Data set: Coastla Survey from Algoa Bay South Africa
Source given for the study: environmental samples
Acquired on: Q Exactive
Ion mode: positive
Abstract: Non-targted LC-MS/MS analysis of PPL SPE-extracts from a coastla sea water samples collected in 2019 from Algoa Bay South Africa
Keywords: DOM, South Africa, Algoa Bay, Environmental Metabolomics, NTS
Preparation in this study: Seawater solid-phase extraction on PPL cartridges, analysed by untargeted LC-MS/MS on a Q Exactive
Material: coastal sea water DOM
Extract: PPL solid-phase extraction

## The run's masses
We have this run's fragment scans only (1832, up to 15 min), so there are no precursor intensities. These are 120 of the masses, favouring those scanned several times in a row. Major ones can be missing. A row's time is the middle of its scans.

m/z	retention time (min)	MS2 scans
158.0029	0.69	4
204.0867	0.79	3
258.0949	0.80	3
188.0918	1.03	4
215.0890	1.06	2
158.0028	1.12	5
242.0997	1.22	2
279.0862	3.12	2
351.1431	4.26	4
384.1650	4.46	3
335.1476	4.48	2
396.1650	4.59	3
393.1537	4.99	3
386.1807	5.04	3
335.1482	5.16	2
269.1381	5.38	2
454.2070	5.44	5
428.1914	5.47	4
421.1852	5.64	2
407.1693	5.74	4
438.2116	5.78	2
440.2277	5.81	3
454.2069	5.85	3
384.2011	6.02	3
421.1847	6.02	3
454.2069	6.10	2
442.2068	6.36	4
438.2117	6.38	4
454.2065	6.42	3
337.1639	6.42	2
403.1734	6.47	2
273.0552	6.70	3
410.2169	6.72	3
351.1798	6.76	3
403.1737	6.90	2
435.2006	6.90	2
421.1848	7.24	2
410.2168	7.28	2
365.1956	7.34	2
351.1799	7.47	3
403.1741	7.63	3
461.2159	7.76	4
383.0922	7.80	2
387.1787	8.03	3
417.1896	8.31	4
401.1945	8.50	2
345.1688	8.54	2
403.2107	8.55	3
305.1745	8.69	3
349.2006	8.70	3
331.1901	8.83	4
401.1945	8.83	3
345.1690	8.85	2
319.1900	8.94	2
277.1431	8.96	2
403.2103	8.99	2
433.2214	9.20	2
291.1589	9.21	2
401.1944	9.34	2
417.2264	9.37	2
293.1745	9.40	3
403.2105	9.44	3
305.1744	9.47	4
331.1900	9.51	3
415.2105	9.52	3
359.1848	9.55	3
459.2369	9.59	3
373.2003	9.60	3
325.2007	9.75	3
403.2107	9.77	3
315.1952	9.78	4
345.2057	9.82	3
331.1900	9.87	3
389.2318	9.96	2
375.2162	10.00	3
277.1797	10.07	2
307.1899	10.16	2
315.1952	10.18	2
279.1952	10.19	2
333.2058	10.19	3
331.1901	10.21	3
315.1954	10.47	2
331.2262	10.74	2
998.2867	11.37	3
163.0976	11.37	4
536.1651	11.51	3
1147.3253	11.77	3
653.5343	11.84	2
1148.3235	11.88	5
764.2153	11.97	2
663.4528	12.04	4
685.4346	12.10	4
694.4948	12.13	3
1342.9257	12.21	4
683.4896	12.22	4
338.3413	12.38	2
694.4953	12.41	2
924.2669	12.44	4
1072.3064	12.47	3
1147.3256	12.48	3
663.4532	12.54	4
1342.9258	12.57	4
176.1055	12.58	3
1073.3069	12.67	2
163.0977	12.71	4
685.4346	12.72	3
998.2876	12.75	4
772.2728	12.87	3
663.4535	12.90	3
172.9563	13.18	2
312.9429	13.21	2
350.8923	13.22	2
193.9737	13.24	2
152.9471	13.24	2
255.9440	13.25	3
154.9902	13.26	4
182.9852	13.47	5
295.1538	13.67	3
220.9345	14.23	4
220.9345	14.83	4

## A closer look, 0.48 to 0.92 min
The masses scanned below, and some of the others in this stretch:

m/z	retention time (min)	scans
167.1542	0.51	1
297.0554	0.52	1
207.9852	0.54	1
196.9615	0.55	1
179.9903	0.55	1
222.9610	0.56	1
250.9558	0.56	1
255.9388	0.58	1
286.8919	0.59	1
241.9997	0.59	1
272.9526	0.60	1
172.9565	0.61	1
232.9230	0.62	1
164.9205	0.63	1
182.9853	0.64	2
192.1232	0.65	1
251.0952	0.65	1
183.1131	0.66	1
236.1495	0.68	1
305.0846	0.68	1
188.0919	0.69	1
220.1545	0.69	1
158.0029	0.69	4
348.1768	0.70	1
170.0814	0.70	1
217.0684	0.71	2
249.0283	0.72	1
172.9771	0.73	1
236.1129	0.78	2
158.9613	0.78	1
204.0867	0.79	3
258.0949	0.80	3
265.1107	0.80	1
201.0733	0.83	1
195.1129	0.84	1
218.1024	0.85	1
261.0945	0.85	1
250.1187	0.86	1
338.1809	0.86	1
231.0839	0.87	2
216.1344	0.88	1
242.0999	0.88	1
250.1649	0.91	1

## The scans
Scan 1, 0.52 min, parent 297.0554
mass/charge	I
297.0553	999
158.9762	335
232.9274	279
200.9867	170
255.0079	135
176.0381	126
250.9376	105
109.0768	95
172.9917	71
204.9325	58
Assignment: imazalil, C=CCOC(Cn1ccnc1)c1ccc(Cl)cc1Cl or a close isomer (C14H14Cl2N2O, [M+H]+). Likely class: Benzene and substituted derivatives.
Assigned peaks: 297.0553 precursor; 200.9867 C9H7Cl2O+; 176.0381 C11H9Cl+•; 172.9917 C8H7Cl2+; 158.9762 C7H5Cl2+; 109.0768 C6H9N2+
Possible structures for C14H14Cl2N2O [M+H]+ (probability): imazalil, C=CCOC(Cn1ccnc1)c1ccc(Cl)cc1Cl 44%; none of these 56%

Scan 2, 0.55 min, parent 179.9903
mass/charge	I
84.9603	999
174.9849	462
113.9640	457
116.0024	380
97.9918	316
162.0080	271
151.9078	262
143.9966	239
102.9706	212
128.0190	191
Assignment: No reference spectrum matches. Formula: undetermined.

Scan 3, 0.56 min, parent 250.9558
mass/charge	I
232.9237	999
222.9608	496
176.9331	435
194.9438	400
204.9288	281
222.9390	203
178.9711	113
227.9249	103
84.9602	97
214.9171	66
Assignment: Reads as inorganic or metal-containing ion.

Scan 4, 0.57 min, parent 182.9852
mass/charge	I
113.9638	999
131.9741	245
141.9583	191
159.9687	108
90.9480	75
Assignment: Reads as inorganic or metal-containing ion.

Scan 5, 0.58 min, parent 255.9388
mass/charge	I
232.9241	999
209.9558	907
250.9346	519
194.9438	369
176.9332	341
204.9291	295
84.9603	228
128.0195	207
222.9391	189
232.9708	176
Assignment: Reads as inorganic or metal-containing ion.

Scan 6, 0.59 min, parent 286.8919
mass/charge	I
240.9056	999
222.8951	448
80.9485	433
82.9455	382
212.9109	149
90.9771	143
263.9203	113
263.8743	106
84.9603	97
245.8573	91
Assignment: Reads as inorganic or metal-containing ion.

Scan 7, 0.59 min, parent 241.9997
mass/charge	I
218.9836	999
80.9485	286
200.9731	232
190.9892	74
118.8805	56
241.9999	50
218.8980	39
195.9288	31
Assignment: Reads as inorganic or metal-containing ion.

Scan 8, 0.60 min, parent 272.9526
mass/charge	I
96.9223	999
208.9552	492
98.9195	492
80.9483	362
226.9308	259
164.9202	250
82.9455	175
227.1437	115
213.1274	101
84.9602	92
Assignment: Reads as inorganic or metal-containing ion.

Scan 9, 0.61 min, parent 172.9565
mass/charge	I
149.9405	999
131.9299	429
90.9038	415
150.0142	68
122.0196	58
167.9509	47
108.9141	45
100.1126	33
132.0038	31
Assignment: Reads as inorganic or metal-containing ion.

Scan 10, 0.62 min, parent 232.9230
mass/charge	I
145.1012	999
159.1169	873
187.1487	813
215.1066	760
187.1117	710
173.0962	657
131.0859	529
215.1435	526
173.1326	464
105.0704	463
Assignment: Reads as inorganic or metal-containing ion. A better scan would help confirm this.

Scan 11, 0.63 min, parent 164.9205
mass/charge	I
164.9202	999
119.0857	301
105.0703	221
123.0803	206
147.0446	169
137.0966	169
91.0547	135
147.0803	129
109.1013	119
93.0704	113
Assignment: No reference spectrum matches. Formula: undetermined.

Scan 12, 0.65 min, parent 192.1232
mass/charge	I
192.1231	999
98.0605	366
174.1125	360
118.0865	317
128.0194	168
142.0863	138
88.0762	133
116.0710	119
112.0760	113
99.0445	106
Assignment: Likely formula C8H17NO4 ([M+H]+, ion C8H18NO4+).
Assigned peaks: 192.1231 precursor; 174.1125 C8H16NO3+; 142.0863 C7H12NO2+; 118.0865 C5H12NO2+; 116.0710 C5H10NO2+; 112.0760 C6H10NO+; 99.0445 C5H7O2+; 98.0605 C5H8NO+; 88.0762 C4H10NO+

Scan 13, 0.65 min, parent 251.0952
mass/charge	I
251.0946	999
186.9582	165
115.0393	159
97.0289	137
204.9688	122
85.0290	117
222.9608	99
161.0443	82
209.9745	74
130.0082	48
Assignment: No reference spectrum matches. Formula: undetermined. By mass alone: 115.0393 C5H7O3+, 85.0290 C4H5O2+.

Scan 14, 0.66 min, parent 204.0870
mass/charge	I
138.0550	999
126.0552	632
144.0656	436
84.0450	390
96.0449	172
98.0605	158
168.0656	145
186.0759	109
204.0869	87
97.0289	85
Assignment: Ion formula C8H14NO5+; adduct and structure open. Possibly formed in the source.
Assigned peaks: 204.0869 precursor; 186.0759 C8H12NO4+; 168.0656 C8H10NO3+; 144.0656 C6H10NO3+; 138.0550 C7H8NO2+; 126.0552 C6H8NO2+; 98.0605 C5H8NO+; 97.0289 C5H5O2+; 96.0449 C5H6NO+; 84.0450 C4H6NO+

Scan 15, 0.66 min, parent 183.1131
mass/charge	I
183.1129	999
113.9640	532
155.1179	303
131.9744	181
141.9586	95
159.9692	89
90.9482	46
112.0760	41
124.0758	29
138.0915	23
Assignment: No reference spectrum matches. Formula: undetermined. Losses from the precursor: CO to 155.1179. By mass alone: 155.1179 C8H15N2O+, 124.0758 C7H10NO+, 112.0760 C6H10NO+.

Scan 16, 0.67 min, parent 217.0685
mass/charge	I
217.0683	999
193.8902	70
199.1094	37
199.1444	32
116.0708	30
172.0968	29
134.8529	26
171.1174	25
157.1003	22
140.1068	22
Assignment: Reads as inorganic or metal-containing ion. A better scan would help confirm this.

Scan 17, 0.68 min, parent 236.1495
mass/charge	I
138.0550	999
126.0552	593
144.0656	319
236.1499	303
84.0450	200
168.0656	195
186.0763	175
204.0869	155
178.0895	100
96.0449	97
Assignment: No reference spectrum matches. Formula: undetermined.

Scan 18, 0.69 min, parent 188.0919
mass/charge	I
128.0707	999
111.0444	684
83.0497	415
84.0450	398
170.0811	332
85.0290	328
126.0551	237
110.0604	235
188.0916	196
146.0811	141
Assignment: Ion formula C8H14NO4+; adduct and structure open. Likely class: Organooxygen compounds.
Assigned peaks: 188.0916 precursor; 170.0811 C8H12NO3+; 146.0811 C6H12NO3+; 128.0707 C6H10NO2+; 126.0551 C6H8NO2+; 111.0444 C6H7O2+; 110.0604 C6H8NO+; 85.0290 C4H5O2+; 84.0450 C4H6NO+; 83.0497 C5H7O+

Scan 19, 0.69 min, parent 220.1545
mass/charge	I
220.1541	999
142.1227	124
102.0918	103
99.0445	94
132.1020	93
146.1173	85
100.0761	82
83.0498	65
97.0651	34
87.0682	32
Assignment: Ion formula probably C10H22NO4+.
Assigned peaks: 220.1541 precursor; 146.1173 C7H16NO2+; 142.1227 C8H16NO+; 132.1020 C6H14NO2+; 102.0918 C5H12NO+; 100.0761 C5H10NO+; 99.0445 C5H7O2+; 97.0651 C6H9O+; 83.0498 C5H7O+

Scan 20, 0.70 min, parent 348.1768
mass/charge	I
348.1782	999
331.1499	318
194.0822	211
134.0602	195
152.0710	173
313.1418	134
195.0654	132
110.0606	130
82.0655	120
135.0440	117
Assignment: Ion formula probably C14H26N3O7+.
Assigned peaks: 348.1782 precursor; 331.1499 C14H23N2O7+; 152.0710 C8H10NO2+; 135.0440 C8H7O2+; 134.0602 C8H8NO+; 110.0606 C6H8NO+; 82.0655 C5H8N+

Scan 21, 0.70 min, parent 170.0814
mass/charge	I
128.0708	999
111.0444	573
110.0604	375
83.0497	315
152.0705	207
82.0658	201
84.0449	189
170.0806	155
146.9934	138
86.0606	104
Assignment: Ion formula C8H12NO3+; adduct and structure open.
Assigned peaks: 170.0806 precursor; 152.0705 C8H10NO2+; 128.0708 C6H10NO2+; 111.0444 C6H7O2+; 110.0604 C6H8NO+; 86.0606 C4H8NO+; 84.0449 C4H6NO+; 83.0497 C5H7O+; 82.0658 C5H8N+

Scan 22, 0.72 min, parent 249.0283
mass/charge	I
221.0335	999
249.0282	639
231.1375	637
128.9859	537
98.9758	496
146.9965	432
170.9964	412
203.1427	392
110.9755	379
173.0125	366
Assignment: Reads as calcium adduct ion (CaC7H13O7+). A better scan would help confirm this.

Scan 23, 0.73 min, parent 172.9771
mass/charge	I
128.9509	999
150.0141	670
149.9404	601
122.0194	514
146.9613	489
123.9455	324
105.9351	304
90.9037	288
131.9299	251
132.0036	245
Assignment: Reads as inorganic or metal-containing ion.

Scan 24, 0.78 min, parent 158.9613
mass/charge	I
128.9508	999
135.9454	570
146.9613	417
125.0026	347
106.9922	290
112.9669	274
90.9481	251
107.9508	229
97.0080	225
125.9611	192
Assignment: Reads as salt cluster ion.

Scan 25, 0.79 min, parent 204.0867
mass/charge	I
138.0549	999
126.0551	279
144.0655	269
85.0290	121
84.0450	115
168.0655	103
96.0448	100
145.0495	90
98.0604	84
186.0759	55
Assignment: Ion formula C8H14NO5+; adduct and structure open. Likely class: Organooxygen compounds. Possibly formed in the source.
Assigned peaks: 186.0759 C8H12NO4+; 168.0655 C8H10NO3+; 145.0495 C6H9O4+; 144.0655 C6H10NO3+; 138.0549 C7H8NO2+; 126.0551 C6H8NO2+; 98.0604 C5H8NO+; 96.0448 C5H6NO+; 85.0290 C4H5O2+; 84.0450 C4H6NO+

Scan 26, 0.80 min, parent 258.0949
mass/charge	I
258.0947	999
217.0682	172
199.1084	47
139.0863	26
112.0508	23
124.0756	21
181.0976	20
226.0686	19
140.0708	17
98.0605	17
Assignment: [M+Na]+ of C9H17NO6; probably Methyl 2-acetamido-2-deoxy-glucopyranoside, COC1OC(CO)C(O)C(O)C1NC(C)=O or a near isomer. Likely class: Organooxygen compounds. This ion alone may not settle the call.
Assigned peaks: 258.0947 precursor; 226.0686 C8H13NNaO5+; 217.0682 C7H14NaO6+; 140.0708 C7H10NO2+; 124.0756 C7H10NO+; 98.0605 C5H8NO+

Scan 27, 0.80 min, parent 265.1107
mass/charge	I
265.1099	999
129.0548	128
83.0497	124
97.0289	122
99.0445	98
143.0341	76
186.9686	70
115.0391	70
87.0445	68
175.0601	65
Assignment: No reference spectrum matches. Formula: undetermined. By mass alone: 129.0548 C6H9O3+, 115.0391 C5H7O3+, 99.0445 C5H7O2+, 87.0445 C4H7O2+, 83.0497 C5H7O+.

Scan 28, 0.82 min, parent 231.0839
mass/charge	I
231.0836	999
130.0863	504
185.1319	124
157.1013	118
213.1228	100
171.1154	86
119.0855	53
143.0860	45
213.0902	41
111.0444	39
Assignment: Ion formula probably C8H16NaO6+. This spectrum alone may not be enough to confirm it.

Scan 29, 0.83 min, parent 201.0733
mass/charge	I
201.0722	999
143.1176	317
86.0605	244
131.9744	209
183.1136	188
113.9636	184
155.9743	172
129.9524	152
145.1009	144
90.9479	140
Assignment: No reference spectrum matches. Formula: undetermined.

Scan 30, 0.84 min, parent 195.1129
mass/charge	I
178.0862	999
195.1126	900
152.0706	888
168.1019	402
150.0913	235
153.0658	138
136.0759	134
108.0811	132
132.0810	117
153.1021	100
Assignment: Ion formula C10H15N2O2+; adduct and structure open.
Assigned peaks: 195.1126 precursor; 178.0862 C10H12NO2+; 168.1019 C9H14NO2+; 153.1021 C8H13N2O+; 153.0658 C7H9N2O2+; 152.0706 C8H10NO2+; 150.0913 C9H12NO+; 136.0759 C8H10NO+; 132.0810 C9H10N+; 108.0811 C7H10N+

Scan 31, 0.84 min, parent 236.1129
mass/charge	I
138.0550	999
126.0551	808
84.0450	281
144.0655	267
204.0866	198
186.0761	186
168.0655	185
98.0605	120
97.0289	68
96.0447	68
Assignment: Elutes with scan 26, and together they fit one molecule, C9H17NO6, as [M+Na]+ there and [M+H]+ here. [M+H]+ of C9H17NO6; probably Methyl 2-acetamido-2-deoxy-glucopyranoside, COC1OC(CO)C(O)C(O)C1NC(C)=O or a near isomer. Likely class: Organooxygen compounds.
Assigned peaks: 204.0866 C8H14NO5+; 186.0761 C8H12NO4+; 168.0655 C8H10NO3+; 144.0655 C6H10NO3+; 138.0550 C7H8NO2+; 126.0551 C6H8NO2+; 98.0605 C5H8NO+; 97.0289 C5H5O2+; 96.0447 C5H6NO+; 84.0450 C4H6NO+

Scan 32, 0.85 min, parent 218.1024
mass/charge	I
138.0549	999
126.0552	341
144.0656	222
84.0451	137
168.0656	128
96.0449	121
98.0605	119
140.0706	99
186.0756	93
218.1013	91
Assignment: Ion formula C9H16NO5+; adduct and structure open.
Assigned peaks: 218.1013 precursor; 186.0756 C8H12NO4+; 168.0656 C8H10NO3+; 144.0656 C6H10NO3+; 140.0706 C7H10NO2+; 138.0549 C7H8NO2+; 126.0552 C6H8NO2+; 98.0605 C5H8NO+; 96.0449 C5H6NO+; 84.0451 C4H6NO+

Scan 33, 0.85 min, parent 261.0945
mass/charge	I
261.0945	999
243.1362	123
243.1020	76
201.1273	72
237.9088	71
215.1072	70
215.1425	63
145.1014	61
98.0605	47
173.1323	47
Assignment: Ion formula probably C9H18NaO7+. A better scan would help confirm this.

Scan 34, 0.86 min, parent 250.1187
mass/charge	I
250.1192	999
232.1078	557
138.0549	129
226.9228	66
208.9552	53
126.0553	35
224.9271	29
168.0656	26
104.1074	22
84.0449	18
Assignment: Ion formula probably C12H16N3O3+.
Assigned peaks: 250.1192 precursor; 232.1078 C12H14N3O2+; 168.0656 C8H10NO3+; 138.0549 C7H8NO2+; 126.0553 C6H8NO2+

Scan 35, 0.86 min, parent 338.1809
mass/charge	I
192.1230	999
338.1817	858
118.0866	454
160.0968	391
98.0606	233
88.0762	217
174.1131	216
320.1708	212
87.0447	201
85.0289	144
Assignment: Ion formula C14H28NO8+; adduct and structure open.
Assigned peaks: 338.1817 precursor; 320.1708 C14H26NO7+; 192.1230 C8H18NO4+; 174.1131 C8H16NO3+; 160.0968 C7H14NO3+; 118.0866 C5H12NO2+; 98.0606 C5H8NO+; 88.0762 C4H10NO+; 87.0447 C4H7O2+; 85.0289 C4H5O2+

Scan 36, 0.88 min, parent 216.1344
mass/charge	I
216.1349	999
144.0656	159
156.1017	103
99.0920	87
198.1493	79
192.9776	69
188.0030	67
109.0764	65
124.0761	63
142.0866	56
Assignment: Ion formula probably C9H18N3O3+.
Assigned peaks: 216.1349 precursor; 156.1017 C8H14NO2+; 144.0656 C6H10NO3+; 142.0866 C7H12NO2+; 124.0761 C7H10NO+; 109.0764 C6H9N2+; 99.0920 C5H11N2+

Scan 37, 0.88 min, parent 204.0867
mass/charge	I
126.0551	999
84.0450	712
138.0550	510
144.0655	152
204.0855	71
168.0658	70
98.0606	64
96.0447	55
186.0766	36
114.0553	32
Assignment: Ion formula C8H14NO5+; adduct and structure open. Likely class: Organooxygen compounds. Possibly formed in the source.
Assigned peaks: 204.0855 precursor; 168.0658 C8H10NO3+; 144.0655 C6H10NO3+; 138.0550 C7H8NO2+; 126.0551 C6H8NO2+; 98.0606 C5H8NO+; 96.0447 C5H6NO+; 84.0450 C4H6NO+

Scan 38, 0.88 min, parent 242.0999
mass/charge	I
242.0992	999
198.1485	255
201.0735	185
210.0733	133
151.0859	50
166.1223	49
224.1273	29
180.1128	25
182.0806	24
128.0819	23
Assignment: Ion formula C9H17NNaO5+; adduct and structure open. This ion alone may not settle the call.

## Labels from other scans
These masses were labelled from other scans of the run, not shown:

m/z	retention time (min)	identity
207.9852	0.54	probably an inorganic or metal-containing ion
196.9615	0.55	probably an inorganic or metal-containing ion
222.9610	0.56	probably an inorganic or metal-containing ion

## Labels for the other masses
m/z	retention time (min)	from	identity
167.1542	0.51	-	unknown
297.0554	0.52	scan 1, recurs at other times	imazalil or an isomer, C14H14Cl2N2O [M+H]+ (perhaps background, or a peak's tail)
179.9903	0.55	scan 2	unknown
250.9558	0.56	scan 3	probably an inorganic or metal-containing ion
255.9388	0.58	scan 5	probably an inorganic or metal-containing ion
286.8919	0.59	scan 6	probably an inorganic or metal-containing ion
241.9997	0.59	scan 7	probably an inorganic or metal-containing ion
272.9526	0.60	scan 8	probably an inorganic or metal-containing ion
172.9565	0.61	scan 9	probably an inorganic or metal-containing ion
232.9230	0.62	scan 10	probably an inorganic or metal-containing ion
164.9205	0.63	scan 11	unknown
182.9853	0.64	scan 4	probably an inorganic or metal-containing ion
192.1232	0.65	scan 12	probably C8H17NO4 [M+H]+
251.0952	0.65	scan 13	unknown
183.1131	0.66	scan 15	unknown
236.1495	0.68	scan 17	unknown
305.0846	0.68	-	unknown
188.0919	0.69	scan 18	C8H14NO4+
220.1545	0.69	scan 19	tentatively C10H22NO4+
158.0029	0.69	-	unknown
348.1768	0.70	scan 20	tentatively C14H26N3O7+
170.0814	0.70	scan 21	C8H12NO3+
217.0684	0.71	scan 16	probably an inorganic or metal-containing ion
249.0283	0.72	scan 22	probably a calcium adduct ion
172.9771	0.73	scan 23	probably an inorganic or metal-containing ion
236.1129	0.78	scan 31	likely Methyl 2-acetamido-2-deoxy-glucopyranoside or an isomer, C9H17NO6 [M+H]+
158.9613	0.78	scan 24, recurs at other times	probably a salt cluster ion (perhaps background, or a peak's tail)
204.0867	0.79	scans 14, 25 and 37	C8H14NO5+
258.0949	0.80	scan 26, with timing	probably [M+Na]+ of the molecule that gives 236.1129 (likely Methyl 2-acetamido-2-deoxy-glucopyranoside or an isomer)
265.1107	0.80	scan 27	unknown
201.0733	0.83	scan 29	unknown
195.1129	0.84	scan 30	C10H15N2O2+
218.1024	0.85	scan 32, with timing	probably [M+H-H2O]+ of the molecule that gives 236.1129 (likely Methyl 2-acetamido-2-deoxy-glucopyranoside or an isomer)
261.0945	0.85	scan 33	tentatively C9H18NaO7+
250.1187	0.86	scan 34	tentatively C12H16N3O3+
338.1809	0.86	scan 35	C14H28NO8+
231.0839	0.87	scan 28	tentatively C8H16NaO6+
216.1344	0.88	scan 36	tentatively C9H18N3O3+
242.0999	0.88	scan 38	probably C9H17NNaO5+
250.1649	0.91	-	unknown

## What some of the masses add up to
- At 0.78 min, 3 masses probably come from one molecule, likely Methyl 2-acetamido-2-deoxy-glucopyranoside or an isomer (C9H17NO6): 236.1129 [M+H]+, 258.0949 [M+Na]+ and 218.1024 [M+H-H2O]+.